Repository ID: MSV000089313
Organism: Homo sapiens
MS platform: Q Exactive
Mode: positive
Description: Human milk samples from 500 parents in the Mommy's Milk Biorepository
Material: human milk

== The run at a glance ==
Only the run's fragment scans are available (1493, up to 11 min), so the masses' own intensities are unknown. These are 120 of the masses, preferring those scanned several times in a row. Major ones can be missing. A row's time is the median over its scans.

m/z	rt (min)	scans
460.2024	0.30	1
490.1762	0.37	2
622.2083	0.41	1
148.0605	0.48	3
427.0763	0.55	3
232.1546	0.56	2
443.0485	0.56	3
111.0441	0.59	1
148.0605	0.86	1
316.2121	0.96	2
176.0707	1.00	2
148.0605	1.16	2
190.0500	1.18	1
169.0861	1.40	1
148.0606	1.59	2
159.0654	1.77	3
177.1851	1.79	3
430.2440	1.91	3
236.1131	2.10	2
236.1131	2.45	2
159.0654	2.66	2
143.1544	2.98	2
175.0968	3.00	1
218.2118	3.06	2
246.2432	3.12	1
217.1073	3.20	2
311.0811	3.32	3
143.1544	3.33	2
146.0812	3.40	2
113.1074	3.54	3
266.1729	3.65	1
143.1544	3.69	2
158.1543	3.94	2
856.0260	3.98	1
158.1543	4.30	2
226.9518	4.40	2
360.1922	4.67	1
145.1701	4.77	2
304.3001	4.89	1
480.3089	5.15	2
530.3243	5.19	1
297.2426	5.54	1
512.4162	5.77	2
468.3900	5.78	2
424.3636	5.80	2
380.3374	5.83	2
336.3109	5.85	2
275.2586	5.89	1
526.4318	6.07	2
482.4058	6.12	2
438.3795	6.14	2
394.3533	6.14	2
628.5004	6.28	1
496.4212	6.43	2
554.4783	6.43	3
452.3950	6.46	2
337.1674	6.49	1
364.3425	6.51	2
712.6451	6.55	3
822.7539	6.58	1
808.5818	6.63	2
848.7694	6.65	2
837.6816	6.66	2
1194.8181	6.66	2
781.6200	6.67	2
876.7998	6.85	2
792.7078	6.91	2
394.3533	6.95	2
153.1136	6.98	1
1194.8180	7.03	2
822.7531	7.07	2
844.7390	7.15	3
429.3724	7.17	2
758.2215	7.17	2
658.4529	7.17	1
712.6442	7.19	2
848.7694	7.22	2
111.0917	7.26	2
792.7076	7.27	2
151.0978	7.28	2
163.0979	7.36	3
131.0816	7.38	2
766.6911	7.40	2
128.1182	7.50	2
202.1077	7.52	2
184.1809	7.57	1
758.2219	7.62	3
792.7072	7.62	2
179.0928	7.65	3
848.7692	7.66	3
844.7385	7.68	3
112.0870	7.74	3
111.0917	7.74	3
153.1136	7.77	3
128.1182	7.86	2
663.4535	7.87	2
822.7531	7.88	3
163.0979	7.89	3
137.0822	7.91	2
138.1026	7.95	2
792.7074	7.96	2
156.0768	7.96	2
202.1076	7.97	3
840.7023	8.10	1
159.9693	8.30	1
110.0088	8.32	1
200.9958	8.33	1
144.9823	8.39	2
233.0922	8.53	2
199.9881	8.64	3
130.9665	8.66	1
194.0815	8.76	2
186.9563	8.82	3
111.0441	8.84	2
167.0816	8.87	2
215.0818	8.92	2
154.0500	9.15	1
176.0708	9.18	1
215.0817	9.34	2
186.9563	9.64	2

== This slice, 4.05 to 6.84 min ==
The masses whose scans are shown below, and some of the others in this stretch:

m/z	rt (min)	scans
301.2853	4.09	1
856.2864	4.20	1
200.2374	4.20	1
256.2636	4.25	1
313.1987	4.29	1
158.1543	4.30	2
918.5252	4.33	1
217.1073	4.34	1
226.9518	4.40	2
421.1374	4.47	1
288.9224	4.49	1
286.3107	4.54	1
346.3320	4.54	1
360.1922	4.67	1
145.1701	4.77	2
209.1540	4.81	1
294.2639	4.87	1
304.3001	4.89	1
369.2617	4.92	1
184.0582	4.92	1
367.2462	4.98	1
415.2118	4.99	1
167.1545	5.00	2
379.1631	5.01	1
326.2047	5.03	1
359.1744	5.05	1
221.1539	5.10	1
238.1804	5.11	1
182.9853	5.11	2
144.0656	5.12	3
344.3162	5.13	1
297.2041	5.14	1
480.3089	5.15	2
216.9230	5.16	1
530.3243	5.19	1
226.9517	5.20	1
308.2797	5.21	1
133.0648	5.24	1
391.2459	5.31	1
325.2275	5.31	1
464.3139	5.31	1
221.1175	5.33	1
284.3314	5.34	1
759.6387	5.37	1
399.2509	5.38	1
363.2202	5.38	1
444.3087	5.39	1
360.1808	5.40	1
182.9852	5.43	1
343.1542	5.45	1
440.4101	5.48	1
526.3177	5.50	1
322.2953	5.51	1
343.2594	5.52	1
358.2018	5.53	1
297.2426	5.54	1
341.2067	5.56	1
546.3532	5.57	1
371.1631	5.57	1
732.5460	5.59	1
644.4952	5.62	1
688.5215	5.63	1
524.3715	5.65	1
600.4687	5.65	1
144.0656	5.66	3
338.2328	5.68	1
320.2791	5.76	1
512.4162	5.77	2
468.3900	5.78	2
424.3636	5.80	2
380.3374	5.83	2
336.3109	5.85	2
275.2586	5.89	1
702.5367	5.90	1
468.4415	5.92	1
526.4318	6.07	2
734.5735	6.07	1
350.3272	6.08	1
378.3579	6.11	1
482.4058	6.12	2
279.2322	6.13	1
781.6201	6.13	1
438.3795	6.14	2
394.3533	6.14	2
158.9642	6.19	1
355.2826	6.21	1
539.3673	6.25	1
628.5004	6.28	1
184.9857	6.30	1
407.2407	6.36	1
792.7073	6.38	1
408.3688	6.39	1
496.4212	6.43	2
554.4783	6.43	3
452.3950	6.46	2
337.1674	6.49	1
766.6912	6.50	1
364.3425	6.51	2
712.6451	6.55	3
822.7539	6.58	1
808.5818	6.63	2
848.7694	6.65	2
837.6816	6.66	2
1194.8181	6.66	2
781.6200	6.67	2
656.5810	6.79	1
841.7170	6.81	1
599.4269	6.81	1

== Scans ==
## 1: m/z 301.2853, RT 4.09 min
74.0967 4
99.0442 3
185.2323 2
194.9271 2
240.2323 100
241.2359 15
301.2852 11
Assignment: Composition C17H37N2O2+; not identified further. Confidence 1.00.
Possible structures for C17H36N2O2 [M+H]+ (probability):
- lauramidopropyl dimethylamine oxide, CCCCCCCCCCCC(=O)NCCC[N+](C)(C)[O-] (24%)
- other (76%)
Assigned peaks:
- m/z 240.2323 C15H30NO+ loss of C2H7NO
- m/z 301.2852 precursor

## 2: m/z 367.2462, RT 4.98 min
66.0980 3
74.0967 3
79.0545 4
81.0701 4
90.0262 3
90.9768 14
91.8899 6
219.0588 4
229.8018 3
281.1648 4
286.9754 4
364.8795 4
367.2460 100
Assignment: Composition C19H36NaO5+; not identified further. Another ion of the same compound would help confirm this.

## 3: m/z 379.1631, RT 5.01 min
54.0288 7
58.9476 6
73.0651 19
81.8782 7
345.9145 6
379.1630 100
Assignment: Best ion formula, uncertain: C20H24N2NaO4+. This scan alone may not settle the call.

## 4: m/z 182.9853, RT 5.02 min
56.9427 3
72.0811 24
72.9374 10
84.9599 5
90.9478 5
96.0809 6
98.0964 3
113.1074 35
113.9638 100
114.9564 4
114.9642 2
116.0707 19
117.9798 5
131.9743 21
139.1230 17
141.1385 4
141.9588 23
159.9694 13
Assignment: Likely inorganic or metal-containing ion. Confidence 0.80.

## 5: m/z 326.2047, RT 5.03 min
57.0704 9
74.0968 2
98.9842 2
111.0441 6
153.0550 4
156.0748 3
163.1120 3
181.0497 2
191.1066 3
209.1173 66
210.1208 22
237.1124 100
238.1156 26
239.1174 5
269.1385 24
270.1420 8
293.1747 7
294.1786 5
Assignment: Likely formula C18H28O5 ([M+H]+, ion C18H29O5+). What was isolated is the M+1 isotope of that ion. Confidence 0.75.

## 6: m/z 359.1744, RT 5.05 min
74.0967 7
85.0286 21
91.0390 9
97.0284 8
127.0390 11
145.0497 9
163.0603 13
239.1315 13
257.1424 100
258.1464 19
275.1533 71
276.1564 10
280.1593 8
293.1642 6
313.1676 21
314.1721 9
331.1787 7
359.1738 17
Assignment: Small ions: 145.0497 C6H9O4+, 127.0390 C6H7O3+, 97.0284 C5H5O2+, 91.0390 C3H7O3+, 85.0286 C4H5O2+, 74.0967 C4H12N+. No confident formula. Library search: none.

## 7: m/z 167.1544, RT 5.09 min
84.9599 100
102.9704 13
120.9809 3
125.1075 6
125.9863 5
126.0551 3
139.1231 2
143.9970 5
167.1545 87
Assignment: Best ion formula, uncertain: C10H19N2+. This spectrum alone may not be enough to confirm it. Some main peaks are unassigned, so the spectrum may be mixed.

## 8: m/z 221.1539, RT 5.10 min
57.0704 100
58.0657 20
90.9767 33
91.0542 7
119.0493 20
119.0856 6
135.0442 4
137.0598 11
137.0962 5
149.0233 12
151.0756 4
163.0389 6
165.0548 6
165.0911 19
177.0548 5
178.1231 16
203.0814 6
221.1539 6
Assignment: [M+H]+ of C14H20O2, probably 2,6-Di-tert-butyl-1,4-benzoquinone, CC(C)(C)C1=CC(=O)C=C(C(C)(C)C)C1=O. Confidence 0.82.
Possible structures for C14H20O2 [M+H]+ (probability):
- 2,6-Di-tert-butyl-1,4-benzoquinone, CC(C)(C)C1=CC(=O)C=C(C(C)(C)C)C1=O (82%)
- CC(C)(C)C1=CC(=O)C(C(C)(C)C)=CC1=O (7%)
- other (11%)
Assigned peaks:
- m/z 57.0704 C4H9+ from *C(C)(C)C
- m/z 91.0542 C7H7+
- m/z 119.0493 C8H7O+
- m/z 119.0856 C9H11+
- m/z 135.0442 C8H7O2+ loss of C6H14
- m/z 137.0598 C8H9O2+ loss of C6H12
- m/z 137.0962 C9H13O+ loss of C5H8O
- m/z 151.0756 C9H11O2+ loss of C5H10
- m/z 165.0911 C10H13O2+ from *C1=CC(=O)C=C(C(C)(C)C)C1=O
- m/z 221.1539 precursor

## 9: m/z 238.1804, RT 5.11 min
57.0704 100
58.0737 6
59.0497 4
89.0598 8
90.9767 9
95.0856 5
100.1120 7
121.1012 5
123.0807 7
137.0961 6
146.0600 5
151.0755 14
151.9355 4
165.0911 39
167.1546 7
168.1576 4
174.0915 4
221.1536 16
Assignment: Comes out with scan 8, and together they fit one molecule, C14H20O2, as [M+H]+ there and [M+NH4]+ here. Tentatively 2,6-Di-tert-butyl-1,4-benzoquinone, CC(C)(C)C1=CC(=O)C=C(C(C)(C)C)C1=O (C14H20O2, [M+NH4]+). Confidence 0.61.
Possible structures for C14H20O2 [M+NH4]+ (probability):
- 2,6-Di-tert-butyl-1,4-benzoquinone, CC(C)(C)C1=CC(=O)C=C(C(C)(C)C)C1=O (61%)
- CC(C)(C)C1=CC(=O)C(C(C)(C)C)=CC1=O (12%)
- other (27%)
Assigned peaks:
- m/z 57.0704 C4H9+
- m/z 95.0856 C7H11+
- m/z 121.1012 C9H13+
- m/z 123.0807 C8H11O+
- m/z 137.0961 C9H13O+
- m/z 151.0755 C9H11O2+ loss of C5H13N
- m/z 165.0911 C10H13O2+ loss of C4H11N
- m/z 221.1536 C14H21O2+ loss of NH3

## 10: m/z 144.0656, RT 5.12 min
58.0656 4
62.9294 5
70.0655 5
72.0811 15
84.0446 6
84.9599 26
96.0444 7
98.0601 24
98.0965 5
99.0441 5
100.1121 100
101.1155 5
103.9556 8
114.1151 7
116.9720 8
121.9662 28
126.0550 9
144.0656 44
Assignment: Composition C6H10NO3+; not identified further. Another ion of the same compound would help confirm this. Some main peaks are unassigned, so the spectrum may be mixed.

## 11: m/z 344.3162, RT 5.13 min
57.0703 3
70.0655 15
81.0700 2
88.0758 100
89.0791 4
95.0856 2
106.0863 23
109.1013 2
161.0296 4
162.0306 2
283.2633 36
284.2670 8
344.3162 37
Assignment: [M+H]+ of C20H41NO3; a weak lead is N,N-bis(2-hydroxyethyl)hexadecanamide, CCCCCCCCCCCCCCCC(=O)N(CCO)CCO or something close to it. Confidence 0.65. Class: Fatty Acyls.
Assigned peaks:
- m/z 70.0655 C4H8N+
- m/z 88.0758 C4H10NO+
- m/z 106.0863 C4H12NO2+
- m/z 283.2633 C18H35O2+ loss of C2H7NO
- m/z 344.3162 precursor

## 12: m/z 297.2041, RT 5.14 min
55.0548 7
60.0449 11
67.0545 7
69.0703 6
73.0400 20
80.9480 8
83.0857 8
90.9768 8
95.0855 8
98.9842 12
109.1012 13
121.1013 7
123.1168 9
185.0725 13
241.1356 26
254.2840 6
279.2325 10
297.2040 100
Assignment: Best ion formula, uncertain: C15H30NaO4+. This scan alone may not settle the call.

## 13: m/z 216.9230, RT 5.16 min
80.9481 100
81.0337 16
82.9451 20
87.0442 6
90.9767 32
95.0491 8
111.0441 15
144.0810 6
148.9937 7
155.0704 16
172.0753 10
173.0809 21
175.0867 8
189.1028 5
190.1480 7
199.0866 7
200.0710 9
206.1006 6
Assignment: Probably not a sample metabolite as such: salt cluster ion, C2H2O4ClNa4+. Confidence 0.97.

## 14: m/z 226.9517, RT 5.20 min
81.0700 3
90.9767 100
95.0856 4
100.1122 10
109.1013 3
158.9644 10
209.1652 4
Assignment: Likely salt cluster ion. Confidence 0.97.

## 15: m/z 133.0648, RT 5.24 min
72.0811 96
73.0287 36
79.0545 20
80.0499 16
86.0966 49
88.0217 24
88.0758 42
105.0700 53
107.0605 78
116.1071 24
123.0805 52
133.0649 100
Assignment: Losses from the precursor: CO to 105.0700. Small ions: 105.0700 C8H9+, 86.0966 C5H12N+, 79.0545 C6H7+, 72.0811 C4H10N+. Possible markers: 86.0966 (leucine or isoleucine immonium). No confident formula. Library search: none.

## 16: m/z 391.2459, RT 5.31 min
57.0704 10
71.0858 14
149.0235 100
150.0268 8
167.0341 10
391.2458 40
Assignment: Best ion formula, uncertain: C21H36NaO5+.
Assigned peaks:
- m/z 57.0704 C4H9+
- m/z 71.0858 C5H11+
- m/z 149.0235 C8H5O3+
- m/z 167.0341 C8H7O4+
- m/z 391.2458 precursor

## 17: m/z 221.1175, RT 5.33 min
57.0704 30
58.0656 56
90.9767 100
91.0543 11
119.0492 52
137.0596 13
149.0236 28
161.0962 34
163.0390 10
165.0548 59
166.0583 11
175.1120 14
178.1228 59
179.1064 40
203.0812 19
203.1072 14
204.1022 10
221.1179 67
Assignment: Likely formula C13H16O3 ([M+H]+, ion C13H17O3+). Confidence 0.83.
Assigned peaks:
- m/z 57.0704 C4H9+
- m/z 91.0543 C7H7+
- m/z 119.0492 C8H7O+
- m/z 137.0596 C8H9O2+ loss of C5H8O
- m/z 149.0236 C8H5O3+ loss of C5H12
- m/z 161.0962 C11H13O+ loss of C2H4O2
- m/z 163.0390 C9H7O3+ loss of C4H10
- m/z 165.0548 C9H9O3+ loss of C4H8
- m/z 175.1120 C12H15O+ loss of CH2O2
- m/z 179.1064 C11H15O2+ loss of C2H2O
- m/z 203.1072 C13H15O2+ loss of H2O
- m/z 221.1179 precursor

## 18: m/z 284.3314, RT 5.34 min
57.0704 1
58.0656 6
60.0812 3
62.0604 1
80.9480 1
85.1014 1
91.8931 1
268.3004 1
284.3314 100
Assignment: [M]+ of C19H42N; a weak lead is cetrimonium, CCCCCCCCCCCCCCCC[N+](C)(C)C or something close to it. Confidence 0.68. Class: Organonitrogen compounds.
Assigned peaks:
- m/z 57.0704 C4H9+
- m/z 58.0656 C3H8N+
- m/z 60.0812 C3H10N+
- m/z 85.1014 C6H13+
- m/z 268.3004 C18H38N+ loss of CH4
- m/z 284.3314 precursor

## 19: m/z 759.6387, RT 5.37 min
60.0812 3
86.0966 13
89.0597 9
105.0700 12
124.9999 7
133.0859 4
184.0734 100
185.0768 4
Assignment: sphingomyelin; SM 38:1;O2; C43H87N2O6P; [M+H]+.
Assigned peaks:
- m/z 86.0966 C5H12N+
- m/z 105.0700 C8H9+
- m/z 124.9999 C2H6O4P+
- m/z 184.0734 C5H15NO4P+

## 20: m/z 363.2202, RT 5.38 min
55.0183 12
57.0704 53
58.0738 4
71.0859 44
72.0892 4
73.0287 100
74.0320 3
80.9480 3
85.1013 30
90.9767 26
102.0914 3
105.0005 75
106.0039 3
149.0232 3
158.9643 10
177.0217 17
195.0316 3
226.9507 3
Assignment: Best ion formula, uncertain: C18H35O5S+. Confidence 0.80.
Possible structures for C18H34O5S [M+H]+ (probability):
- CCCCCCCCCCCCOC(=O)CCS(=O)CCC(=O)O (in silico) (17%)
- other (83%)
Assigned peaks:
- m/z 55.0183 C3H3O+
- m/z 57.0704 C4H9+
- m/z 71.0859 C5H11+
- m/z 73.0287 C3H5O2+
- m/z 85.1013 C6H13+
- m/z 105.0005 C3H5O2S+
- m/z 177.0217 C6H9O4S+

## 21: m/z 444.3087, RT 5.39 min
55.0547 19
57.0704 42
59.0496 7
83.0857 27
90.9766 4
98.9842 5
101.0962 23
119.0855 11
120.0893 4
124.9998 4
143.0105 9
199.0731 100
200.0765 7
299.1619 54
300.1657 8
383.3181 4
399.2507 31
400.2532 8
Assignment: Likely formula C20H43O7P ([M+NH4]+, ion C20H47NO7P+). Confidence 0.86.
Assigned peaks:
- m/z 55.0547 C4H7+
- m/z 57.0704 C4H9+
- m/z 59.0496 C3H7O+
- m/z 83.0857 C6H11+
- m/z 98.9842 H4O4P+
- m/z 101.0962 C6H13O+
- m/z 119.0855 C9H11+
- m/z 124.9998 C2H6O4P+
- m/z 143.0105 C2H8O5P+
- m/z 199.0731 C6H16O5P+
- m/z 299.1619 C12H28O6P+
- m/z 399.2507 C18H40O7P+ loss of C2H7N

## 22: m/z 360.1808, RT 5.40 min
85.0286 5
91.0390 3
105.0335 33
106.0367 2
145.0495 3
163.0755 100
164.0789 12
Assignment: Tentatively Di(propylene glycol) dibenzoate, CC(COCC(C)OC(=O)c1ccccc1)OC(=O)c1ccccc1 (C20H22O5, [M+NH4]+). Confidence 0.63. Class: Benzene and substituted derivatives.
Possible structures for C20H22O5 [M+NH4]+ (probability):
- Di(propylene glycol) dibenzoate, CC(COCC(C)OC(=O)c1ccccc1)OC(=O)c1ccccc1 (63%)
- 2-(2-benzoyloxypropoxy)propyl benzoate, CC(COC(=O)c1ccccc1)OCC(C)OC(=O)c1ccccc1 (14%)
- 2-(1-benzoyloxypropan-2-yloxy)propyl benzoate, CC(COC(=O)c1ccccc1)OC(C)COC(=O)c1ccccc1 (6%)
- 3-(3-benzoyloxypropoxy)propyl benzoate, O=C(OCCCOCCCOC(=O)c1ccccc1)c1ccccc1 (4%)
- other (13%)
Assigned peaks:
- m/z 85.0286 C4H5O2+
- m/z 105.0335 C7H5O+
- m/z 163.0755 C10H11O2+

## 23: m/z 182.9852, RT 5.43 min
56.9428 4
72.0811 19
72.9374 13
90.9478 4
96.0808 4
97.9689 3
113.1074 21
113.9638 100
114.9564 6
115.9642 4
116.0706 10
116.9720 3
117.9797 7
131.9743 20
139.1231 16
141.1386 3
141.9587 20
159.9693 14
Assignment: Likely inorganic or metal-containing ion. Confidence 0.80.

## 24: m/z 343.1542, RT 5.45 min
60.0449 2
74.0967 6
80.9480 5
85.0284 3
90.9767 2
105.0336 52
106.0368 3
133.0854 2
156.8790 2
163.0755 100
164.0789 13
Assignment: Appears at about the same time as scan 22, and the two masses fit one molecule, C20H22O5, as [M+NH4]+ there and [M+H]+ here. Tentatively Di(propylene glycol) dibenzoate, CC(COCC(C)OC(=O)c1ccccc1)OC(=O)c1ccccc1 (C20H22O5, [M+H]+). Confidence 0.60. Class: Benzene and substituted derivatives.
Possible structures for C20H22O5 [M+H]+ (probability):
- Di(propylene glycol) dibenzoate, CC(COCC(C)OC(=O)c1ccccc1)OC(=O)c1ccccc1 (60%)
- 2-(2-benzoyloxypropoxy)propyl benzoate, CC(COC(=O)c1ccccc1)OCC(C)OC(=O)c1ccccc1 (11%)
- 3-(3-benzoyloxypropoxy)propyl benzoate, O=C(OCCCOCCCOC(=O)c1ccccc1)c1ccccc1 (10%)
- 2-(1-benzoyloxypropan-2-yloxy)propyl benzoate, CC(COC(=O)c1ccccc1)OC(C)COC(=O)c1ccccc1 (9%)
- other (10%)
Assigned peaks:
- m/z 105.0336 C7H5O+
- m/z 163.0755 C10H11O2+

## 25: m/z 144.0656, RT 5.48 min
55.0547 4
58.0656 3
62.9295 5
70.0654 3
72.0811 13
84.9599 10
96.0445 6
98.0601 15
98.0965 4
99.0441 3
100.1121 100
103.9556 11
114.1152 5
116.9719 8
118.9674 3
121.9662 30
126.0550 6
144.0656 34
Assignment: Composition C6H10NO3+; not identified further. Another ion of the same compound would help confirm this. Some main peaks are unassigned, so the spectrum may be mixed.

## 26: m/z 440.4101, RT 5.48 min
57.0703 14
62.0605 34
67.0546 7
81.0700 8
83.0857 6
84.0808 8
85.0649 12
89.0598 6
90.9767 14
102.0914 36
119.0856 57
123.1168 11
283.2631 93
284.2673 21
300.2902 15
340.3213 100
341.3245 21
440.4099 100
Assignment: Likely formula C27H53NO3 ([M+H]+, ion C27H54NO3+). Confidence 0.86.
Assigned peaks:
- m/z 57.0703 C4H9+
- m/z 62.0605 C2H8NO+
- m/z 67.0546 C5H7+
- m/z 81.0700 C6H9+
- m/z 83.0857 C6H11+
- m/z 84.0808 C5H10N+
- m/z 85.0649 C5H9O+
- m/z 102.0914 C5H12NO+
- m/z 119.0856 C9H11+
- m/z 123.1168 C9H15+
- m/z 283.2631 C18H35O2+
- m/z 300.2902 C18H38NO2+
- m/z 340.3213 C21H42NO2+
- m/z 440.4099 precursor

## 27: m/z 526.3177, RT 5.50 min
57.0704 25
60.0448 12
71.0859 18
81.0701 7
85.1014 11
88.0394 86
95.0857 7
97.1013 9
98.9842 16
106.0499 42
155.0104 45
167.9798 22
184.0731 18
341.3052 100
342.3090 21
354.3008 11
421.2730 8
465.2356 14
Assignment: Small ions: 106.0499 C3H8NO3+, 97.1013 C7H13+, 95.0857 C7H11+, 88.0394 C3H6NO2+, 85.1014 C6H13+, 81.0701 C6H9+, 71.0859 C5H11+, 60.0448 C2H6NO+, 57.0704 C4H9+. Ranked ion formulas (unconfirmed): C26H49NNaO6S+, score 0.16. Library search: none.

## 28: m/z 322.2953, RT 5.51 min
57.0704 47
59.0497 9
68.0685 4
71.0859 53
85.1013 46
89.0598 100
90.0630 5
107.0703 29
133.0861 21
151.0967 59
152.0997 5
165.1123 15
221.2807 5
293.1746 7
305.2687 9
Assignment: [M+NH4]+ of C17H36O4; probably 2-[2-(2-undecoxyethoxy)ethoxy]ethanol, CCCCCCCCCCCOCCOCCOCCO or a near isomer. Confidence 0.72. Class: Organooxygen compounds.
Assigned peaks:
- m/z 57.0704 C4H9+
- m/z 59.0497 C3H7O+
- m/z 71.0859 C5H11+
- m/z 85.1013 C6H13+
- m/z 107.0703 C4H11O3+
- m/z 151.0967 C6H15O4+
- m/z 165.1123 C7H17O4+
- m/z 305.2687 C17H37O4+ loss of NH3

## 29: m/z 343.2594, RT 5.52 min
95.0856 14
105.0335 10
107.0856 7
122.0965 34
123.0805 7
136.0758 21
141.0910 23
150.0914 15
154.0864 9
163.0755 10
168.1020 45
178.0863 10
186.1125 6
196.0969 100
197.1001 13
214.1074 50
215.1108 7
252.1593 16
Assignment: Likely formula C18H31NO4 ([M+NH4]+, ion C18H35N2O4+). Confidence 0.99.
Assigned peaks:
- m/z 95.0856 C7H11+
- m/z 105.0335 C7H5O+
- m/z 107.0856 C8H11+
- m/z 122.0965 C8H12N+
- m/z 123.0805 C8H11O+
- m/z 136.0758 C8H10NO+
- m/z 141.0910 C8H13O2+
- m/z 150.0914 C9H12NO+
- m/z 154.0864 C8H12NO2+
- m/z 163.0755 C10H11O2+
- m/z 168.1020 C9H14NO2+
- m/z 178.0863 C10H12NO2+
- m/z 186.1125 C9H16NO3+
- m/z 214.1074 C10H16NO4+

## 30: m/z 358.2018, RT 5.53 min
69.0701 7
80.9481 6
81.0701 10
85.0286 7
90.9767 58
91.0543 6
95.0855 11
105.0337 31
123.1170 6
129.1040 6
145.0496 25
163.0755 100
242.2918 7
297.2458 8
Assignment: Best ion formula, uncertain: C21H28NO4+. Confidence 0.65.
Assigned peaks:
- m/z 69.0701 C5H9+
- m/z 81.0701 C6H9+
- m/z 85.0286 C4H5O2+
- m/z 91.0543 C7H7+
- m/z 95.0855 C7H11+
- m/z 105.0337 C7H5O+
- m/z 123.1170 C9H15+
- m/z 145.0496 C6H9O4+
- m/z 163.0755 C10H11O2+

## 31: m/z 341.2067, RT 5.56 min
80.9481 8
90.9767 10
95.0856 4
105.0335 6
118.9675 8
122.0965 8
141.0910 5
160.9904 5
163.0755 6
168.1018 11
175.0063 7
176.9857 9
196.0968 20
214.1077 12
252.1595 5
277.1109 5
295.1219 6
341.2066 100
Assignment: Small ions: 141.0910 C8H13O2+, 122.0965 C8H12N+, 95.0856 C7H11+. No confident formula. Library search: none.

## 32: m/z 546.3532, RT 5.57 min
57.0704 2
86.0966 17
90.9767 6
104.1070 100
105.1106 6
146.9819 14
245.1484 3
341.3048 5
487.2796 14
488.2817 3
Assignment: Likely formula C26H54NO7P ([M+Na]+, ion C26H54NNaO7P+). Confidence 0.97. Class: Glycerophospholipids.
Assigned peaks:
- m/z 86.0966 C5H12N+
- m/z 104.1070 C5H14NO+
- m/z 146.9819 C2H5NaO4P+
- m/z 341.3048 C21H41O3+
- m/z 487.2796 C23H45NaO7P+ loss of C3H9N

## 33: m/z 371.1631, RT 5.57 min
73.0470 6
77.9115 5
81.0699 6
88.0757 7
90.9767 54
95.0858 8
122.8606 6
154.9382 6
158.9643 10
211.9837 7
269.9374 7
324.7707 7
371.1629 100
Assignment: Small ions: 95.0858 C7H11+, 88.0757 C4H10NO+, 81.0699 C6H9+. No confident formula. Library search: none.

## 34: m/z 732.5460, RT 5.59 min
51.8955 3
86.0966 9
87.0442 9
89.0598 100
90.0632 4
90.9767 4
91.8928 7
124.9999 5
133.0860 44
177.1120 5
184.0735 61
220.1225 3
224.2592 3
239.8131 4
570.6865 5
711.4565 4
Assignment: Small ions: 133.0860 C6H13O3+, 89.0598 C4H9O2+, 87.0442 C4H7O2+, 86.0966 C5H12N+. Possible markers: 133.0860 (polyethylene glycol unit), 89.0598 (polyethylene glycol unit). No confident formula. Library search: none.

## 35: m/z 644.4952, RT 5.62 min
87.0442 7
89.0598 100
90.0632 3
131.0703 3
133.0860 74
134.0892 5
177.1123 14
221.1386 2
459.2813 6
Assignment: Likely formula C32H66O11 ([M+NH4]+, ion C32H70NO11+). Confidence 0.89. Class: Organooxygen compounds.
Possible structures for C32H66O11 [M+NH4]+ (probability):
- CCCCCCCCCCCCOCCOCCOCCOCCOCCOCCOCCOCCOCCOCCO (37%)
- CC(C)CC(C)CC(CC(C)C)OCCOCCOCCOCCOCCOCCOCCOCCOCCOCCO (6%)
- CCCCCCCCCCC(C)OCCOCCOCCOCCOCCOCCOCCOCCOCCOCCO (in silico) (4%)
- other (53%)
Assigned peaks:
- m/z 87.0442 C4H7O2+
- m/z 89.0598 C4H9O2+
- m/z 133.0860 C6H13O3+
- m/z 177.1123 C8H17O4+
- m/z 459.2813 C20H43O11+

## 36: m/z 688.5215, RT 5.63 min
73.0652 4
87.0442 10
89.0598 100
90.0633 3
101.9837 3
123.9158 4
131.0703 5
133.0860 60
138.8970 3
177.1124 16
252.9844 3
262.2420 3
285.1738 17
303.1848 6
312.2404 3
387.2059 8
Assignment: Likely formula C34H70O12 ([M+NH4]+, ion C34H74NO12+). Confidence 0.85. Class: Organooxygen compounds.
Possible structures for C34H70O12 [M+NH4]+ (probability):
- CCCCCCCCCCCCOCCOCCOCCOCCOCCOCCOCCOCCOCCOCCOCCO (36%)
- CCCCCCCCCCC(C)OCCOCCOCCOCCOCCOCCOCCOCCOCCOCCOCCO (in silico) (4%)
- other (60%)
Assigned peaks:
- m/z 87.0442 C4H7O2+
- m/z 89.0598 C4H9O2+
- m/z 131.0703 C6H11O3+
- m/z 133.0860 C6H13O3+
- m/z 177.1124 C8H17O4+

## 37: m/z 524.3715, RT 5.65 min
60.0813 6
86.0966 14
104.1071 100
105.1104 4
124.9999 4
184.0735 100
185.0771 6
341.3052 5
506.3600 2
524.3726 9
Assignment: Comes out with scan 32, and together they fit one molecule, C26H54NO7P, as [M+Na]+ there and [M+H]+ here. Lipid: LPC 18:0 (C26H54NO7P, [M+H]+). The spectrum gives chain length, not branching or attachment site.
Assigned peaks:
- m/z 60.0813 C3H10N+
- m/z 86.0966 C5H12N+
- m/z 104.1071 C5H14NO+
- m/z 124.9999 C2H6O4P+
- m/z 184.0735 C5H15NO4P+
- m/z 341.3052 C21H41O3+
- m/z 524.3726 precursor

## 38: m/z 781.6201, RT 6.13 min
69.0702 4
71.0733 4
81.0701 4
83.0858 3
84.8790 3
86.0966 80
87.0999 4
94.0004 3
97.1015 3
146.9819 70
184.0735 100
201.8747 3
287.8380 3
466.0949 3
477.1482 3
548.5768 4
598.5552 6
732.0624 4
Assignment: Composition C43H87N2NaO6P+; not identified further. Another ion of the same compound would help confirm this. Confidence 0.92.
Assigned peaks:
- m/z 69.0702 C5H9+
- m/z 86.0966 C5H12N+
- m/z 146.9819 C2H5NaO4P+

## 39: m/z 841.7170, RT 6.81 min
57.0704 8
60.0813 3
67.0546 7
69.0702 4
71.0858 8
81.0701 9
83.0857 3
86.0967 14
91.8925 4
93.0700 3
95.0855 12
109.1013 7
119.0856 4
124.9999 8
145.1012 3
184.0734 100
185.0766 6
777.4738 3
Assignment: SM 44:2;O2, C49H97N2O6P, [M+H]+; sphingomyelin by its class-specific fragments.
Assigned peaks:
- m/z 57.0704 C4H9+
- m/z 67.0546 C5H7+
- m/z 69.0702 C5H9+
- m/z 71.0858 C5H11+
- m/z 81.0701 C6H9+
- m/z 86.0967 C5H12N+
- m/z 95.0855 C7H11+
- m/z 109.1013 C8H13+
- m/z 119.0856 C9H11+
- m/z 124.9999 C2H6O4P+
- m/z 184.0734 C5H15NO4P+

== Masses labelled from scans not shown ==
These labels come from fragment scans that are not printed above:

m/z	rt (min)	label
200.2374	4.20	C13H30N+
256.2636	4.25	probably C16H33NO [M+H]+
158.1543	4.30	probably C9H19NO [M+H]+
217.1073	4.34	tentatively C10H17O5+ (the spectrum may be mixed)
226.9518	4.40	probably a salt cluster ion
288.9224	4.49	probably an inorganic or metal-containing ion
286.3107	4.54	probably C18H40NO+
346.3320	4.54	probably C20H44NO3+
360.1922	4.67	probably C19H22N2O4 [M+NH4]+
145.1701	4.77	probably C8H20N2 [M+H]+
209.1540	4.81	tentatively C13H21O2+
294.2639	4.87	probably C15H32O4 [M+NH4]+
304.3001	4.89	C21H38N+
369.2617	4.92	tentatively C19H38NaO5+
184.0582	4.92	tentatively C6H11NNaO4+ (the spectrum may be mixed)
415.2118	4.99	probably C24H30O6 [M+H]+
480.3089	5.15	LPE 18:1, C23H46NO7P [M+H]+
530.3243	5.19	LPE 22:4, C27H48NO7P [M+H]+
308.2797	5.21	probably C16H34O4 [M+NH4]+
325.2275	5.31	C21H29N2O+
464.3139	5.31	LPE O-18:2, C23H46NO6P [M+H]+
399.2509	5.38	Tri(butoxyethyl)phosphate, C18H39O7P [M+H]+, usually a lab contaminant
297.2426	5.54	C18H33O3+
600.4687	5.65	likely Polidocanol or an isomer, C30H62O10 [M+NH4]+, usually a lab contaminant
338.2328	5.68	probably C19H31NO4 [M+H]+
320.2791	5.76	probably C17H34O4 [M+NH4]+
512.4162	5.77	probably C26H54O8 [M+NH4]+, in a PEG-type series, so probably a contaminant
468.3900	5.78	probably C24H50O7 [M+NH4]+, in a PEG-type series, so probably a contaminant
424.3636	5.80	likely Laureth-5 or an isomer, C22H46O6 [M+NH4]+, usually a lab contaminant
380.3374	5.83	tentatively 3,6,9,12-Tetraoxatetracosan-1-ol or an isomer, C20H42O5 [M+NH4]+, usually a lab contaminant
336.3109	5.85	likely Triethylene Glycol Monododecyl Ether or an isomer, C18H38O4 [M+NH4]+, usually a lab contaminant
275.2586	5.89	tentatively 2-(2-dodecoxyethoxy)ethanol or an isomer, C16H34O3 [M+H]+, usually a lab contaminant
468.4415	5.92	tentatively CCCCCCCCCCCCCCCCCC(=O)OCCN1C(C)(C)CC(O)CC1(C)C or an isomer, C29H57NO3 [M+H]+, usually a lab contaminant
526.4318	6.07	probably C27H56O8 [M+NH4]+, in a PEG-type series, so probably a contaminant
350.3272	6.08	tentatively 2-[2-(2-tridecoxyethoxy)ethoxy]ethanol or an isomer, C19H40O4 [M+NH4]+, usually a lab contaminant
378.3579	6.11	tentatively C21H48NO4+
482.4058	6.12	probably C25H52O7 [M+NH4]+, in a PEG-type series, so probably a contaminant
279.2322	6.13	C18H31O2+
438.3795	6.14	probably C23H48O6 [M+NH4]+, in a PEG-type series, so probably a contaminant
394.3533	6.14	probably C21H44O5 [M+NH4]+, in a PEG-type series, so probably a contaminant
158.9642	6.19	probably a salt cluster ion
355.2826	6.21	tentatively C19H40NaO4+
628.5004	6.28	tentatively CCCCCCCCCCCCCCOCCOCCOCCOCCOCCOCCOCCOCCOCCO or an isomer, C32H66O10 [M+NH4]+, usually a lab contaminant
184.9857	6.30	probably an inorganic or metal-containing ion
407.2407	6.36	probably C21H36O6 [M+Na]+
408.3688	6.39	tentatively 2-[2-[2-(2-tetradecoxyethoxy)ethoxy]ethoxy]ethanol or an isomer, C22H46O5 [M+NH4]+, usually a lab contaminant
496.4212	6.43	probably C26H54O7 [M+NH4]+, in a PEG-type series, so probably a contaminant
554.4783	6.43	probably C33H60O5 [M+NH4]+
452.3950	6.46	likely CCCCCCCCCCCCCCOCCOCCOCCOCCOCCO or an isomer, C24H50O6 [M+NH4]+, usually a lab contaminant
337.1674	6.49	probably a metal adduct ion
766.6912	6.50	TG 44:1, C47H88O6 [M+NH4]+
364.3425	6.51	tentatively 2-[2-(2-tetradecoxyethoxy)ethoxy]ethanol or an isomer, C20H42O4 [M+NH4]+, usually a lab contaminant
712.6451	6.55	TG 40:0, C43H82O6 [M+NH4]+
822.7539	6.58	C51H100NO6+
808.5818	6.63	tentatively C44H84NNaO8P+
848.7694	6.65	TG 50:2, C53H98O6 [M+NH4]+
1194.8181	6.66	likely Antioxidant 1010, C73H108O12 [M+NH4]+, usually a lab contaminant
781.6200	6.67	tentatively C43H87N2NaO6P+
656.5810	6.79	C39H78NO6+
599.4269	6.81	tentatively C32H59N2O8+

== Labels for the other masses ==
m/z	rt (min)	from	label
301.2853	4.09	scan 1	C17H37N2O2+
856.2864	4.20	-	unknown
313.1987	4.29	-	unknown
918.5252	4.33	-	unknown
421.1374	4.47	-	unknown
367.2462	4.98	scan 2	probably C19H36NaO5+
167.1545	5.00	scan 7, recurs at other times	tentatively C10H19N2+ (the spectrum may be mixed) (perhaps background, or a peak's tail)
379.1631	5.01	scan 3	tentatively C20H24N2NaO4+
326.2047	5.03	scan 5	perhaps an isotope peak of C18H29O5+
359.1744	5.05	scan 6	unknown
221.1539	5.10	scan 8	likely 2,6-Di-tert-butyl-1,4-benzoquinone, C14H20O2 [M+H]+, usually a lab contaminant
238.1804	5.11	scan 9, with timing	probably [M+NH4]+ of the molecule that gives 221.1539 (likely 2,6-Di-tert-butyl-1,4-benzoquinone), usually a lab contaminant
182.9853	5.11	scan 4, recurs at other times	probably an inorganic or metal-containing ion (perhaps background, or a peak's tail)
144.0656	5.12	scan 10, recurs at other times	probably C6H10NO3+ (the spectrum may be mixed) (perhaps background, or a peak's tail)
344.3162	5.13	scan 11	tentatively N,N-bis(2-hydroxyethyl)hexadecanamide or an isomer, C20H41NO3 [M+H]+, usually a lab contaminant
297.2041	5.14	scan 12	tentatively C15H30NaO4+
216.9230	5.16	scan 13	probably a salt cluster ion
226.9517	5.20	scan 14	probably a salt cluster ion
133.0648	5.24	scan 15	unknown
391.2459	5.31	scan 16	tentatively C21H36NaO5+
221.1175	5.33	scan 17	probably C13H16O3 [M+H]+
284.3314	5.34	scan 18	tentatively cetrimonium or an isomer, C19H42N [M]+, usually a lab contaminant
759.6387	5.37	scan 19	SM 38:1;O2, C43H87N2O6P [M+H]+
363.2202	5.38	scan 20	tentatively C18H35O5S+
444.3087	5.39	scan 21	probably C20H43O7P [M+NH4]+
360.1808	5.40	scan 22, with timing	probably [M+NH4]+ of the molecule that gives 343.1542 (tentatively Di(propylene glycol) dibenzoate), usually a lab contaminant
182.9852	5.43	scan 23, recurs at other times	probably an inorganic or metal-containing ion (perhaps background, or a peak's tail)
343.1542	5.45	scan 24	tentatively Di(propylene glycol) dibenzoate, C20H22O5 [M+H]+, usually a lab contaminant
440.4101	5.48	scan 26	probably C27H53NO3 [M+H]+
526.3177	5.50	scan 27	unknown
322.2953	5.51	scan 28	likely 2-[2-(2-undecoxyethoxy)ethoxy]ethanol or an isomer, C17H36O4 [M+NH4]+, usually a lab contaminant
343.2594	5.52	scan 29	probably C18H31NO4 [M+NH4]+
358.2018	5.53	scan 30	tentatively C21H28NO4+
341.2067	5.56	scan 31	unknown
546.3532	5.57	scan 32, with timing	probably [M+Na]+ of the molecule that gives 524.3715 (LPC 18:0)
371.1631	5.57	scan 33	unknown
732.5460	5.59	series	likely a PEG-type polymer or detergent, in a series with steps of C2H4O
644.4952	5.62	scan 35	probably C32H66O11 [M+NH4]+, in a PEG-type series, so probably a contaminant
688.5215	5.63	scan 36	probably C34H70O12 [M+NH4]+, in a PEG-type series, so probably a contaminant
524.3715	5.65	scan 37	LPC 18:0, C26H54NO7P [M+H]+
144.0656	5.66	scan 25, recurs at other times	probably C6H10NO3+ (the spectrum may be mixed) (perhaps background, or a peak's tail)
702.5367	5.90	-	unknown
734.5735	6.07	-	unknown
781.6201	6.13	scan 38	probably C43H87N2NaO6P+
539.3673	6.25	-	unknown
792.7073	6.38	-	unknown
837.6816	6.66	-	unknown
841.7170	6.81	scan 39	SM 44:2;O2, C49H97N2O6P [M+H]+

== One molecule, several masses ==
- At 5.10 min, 2 masses probably come from one molecule, likely 2,6-Di-tert-butyl-1,4-benzoquinone (C14H20O2), usually a lab contaminant: 221.1539 [M+H]+ and 238.1804 [M+NH4]+.
- At 5.45 min, 2 masses probably come from one molecule, tentatively Di(propylene glycol) dibenzoate (C20H22O5), usually a lab contaminant: 343.1542 [M+H]+ and 360.1808 [M+NH4]+.
- At 5.65 min, 2 masses probably come from one molecule, LPC 18:0 (C26H54NO7P): 524.3715 [M+H]+ and 546.3532 [M+Na]+.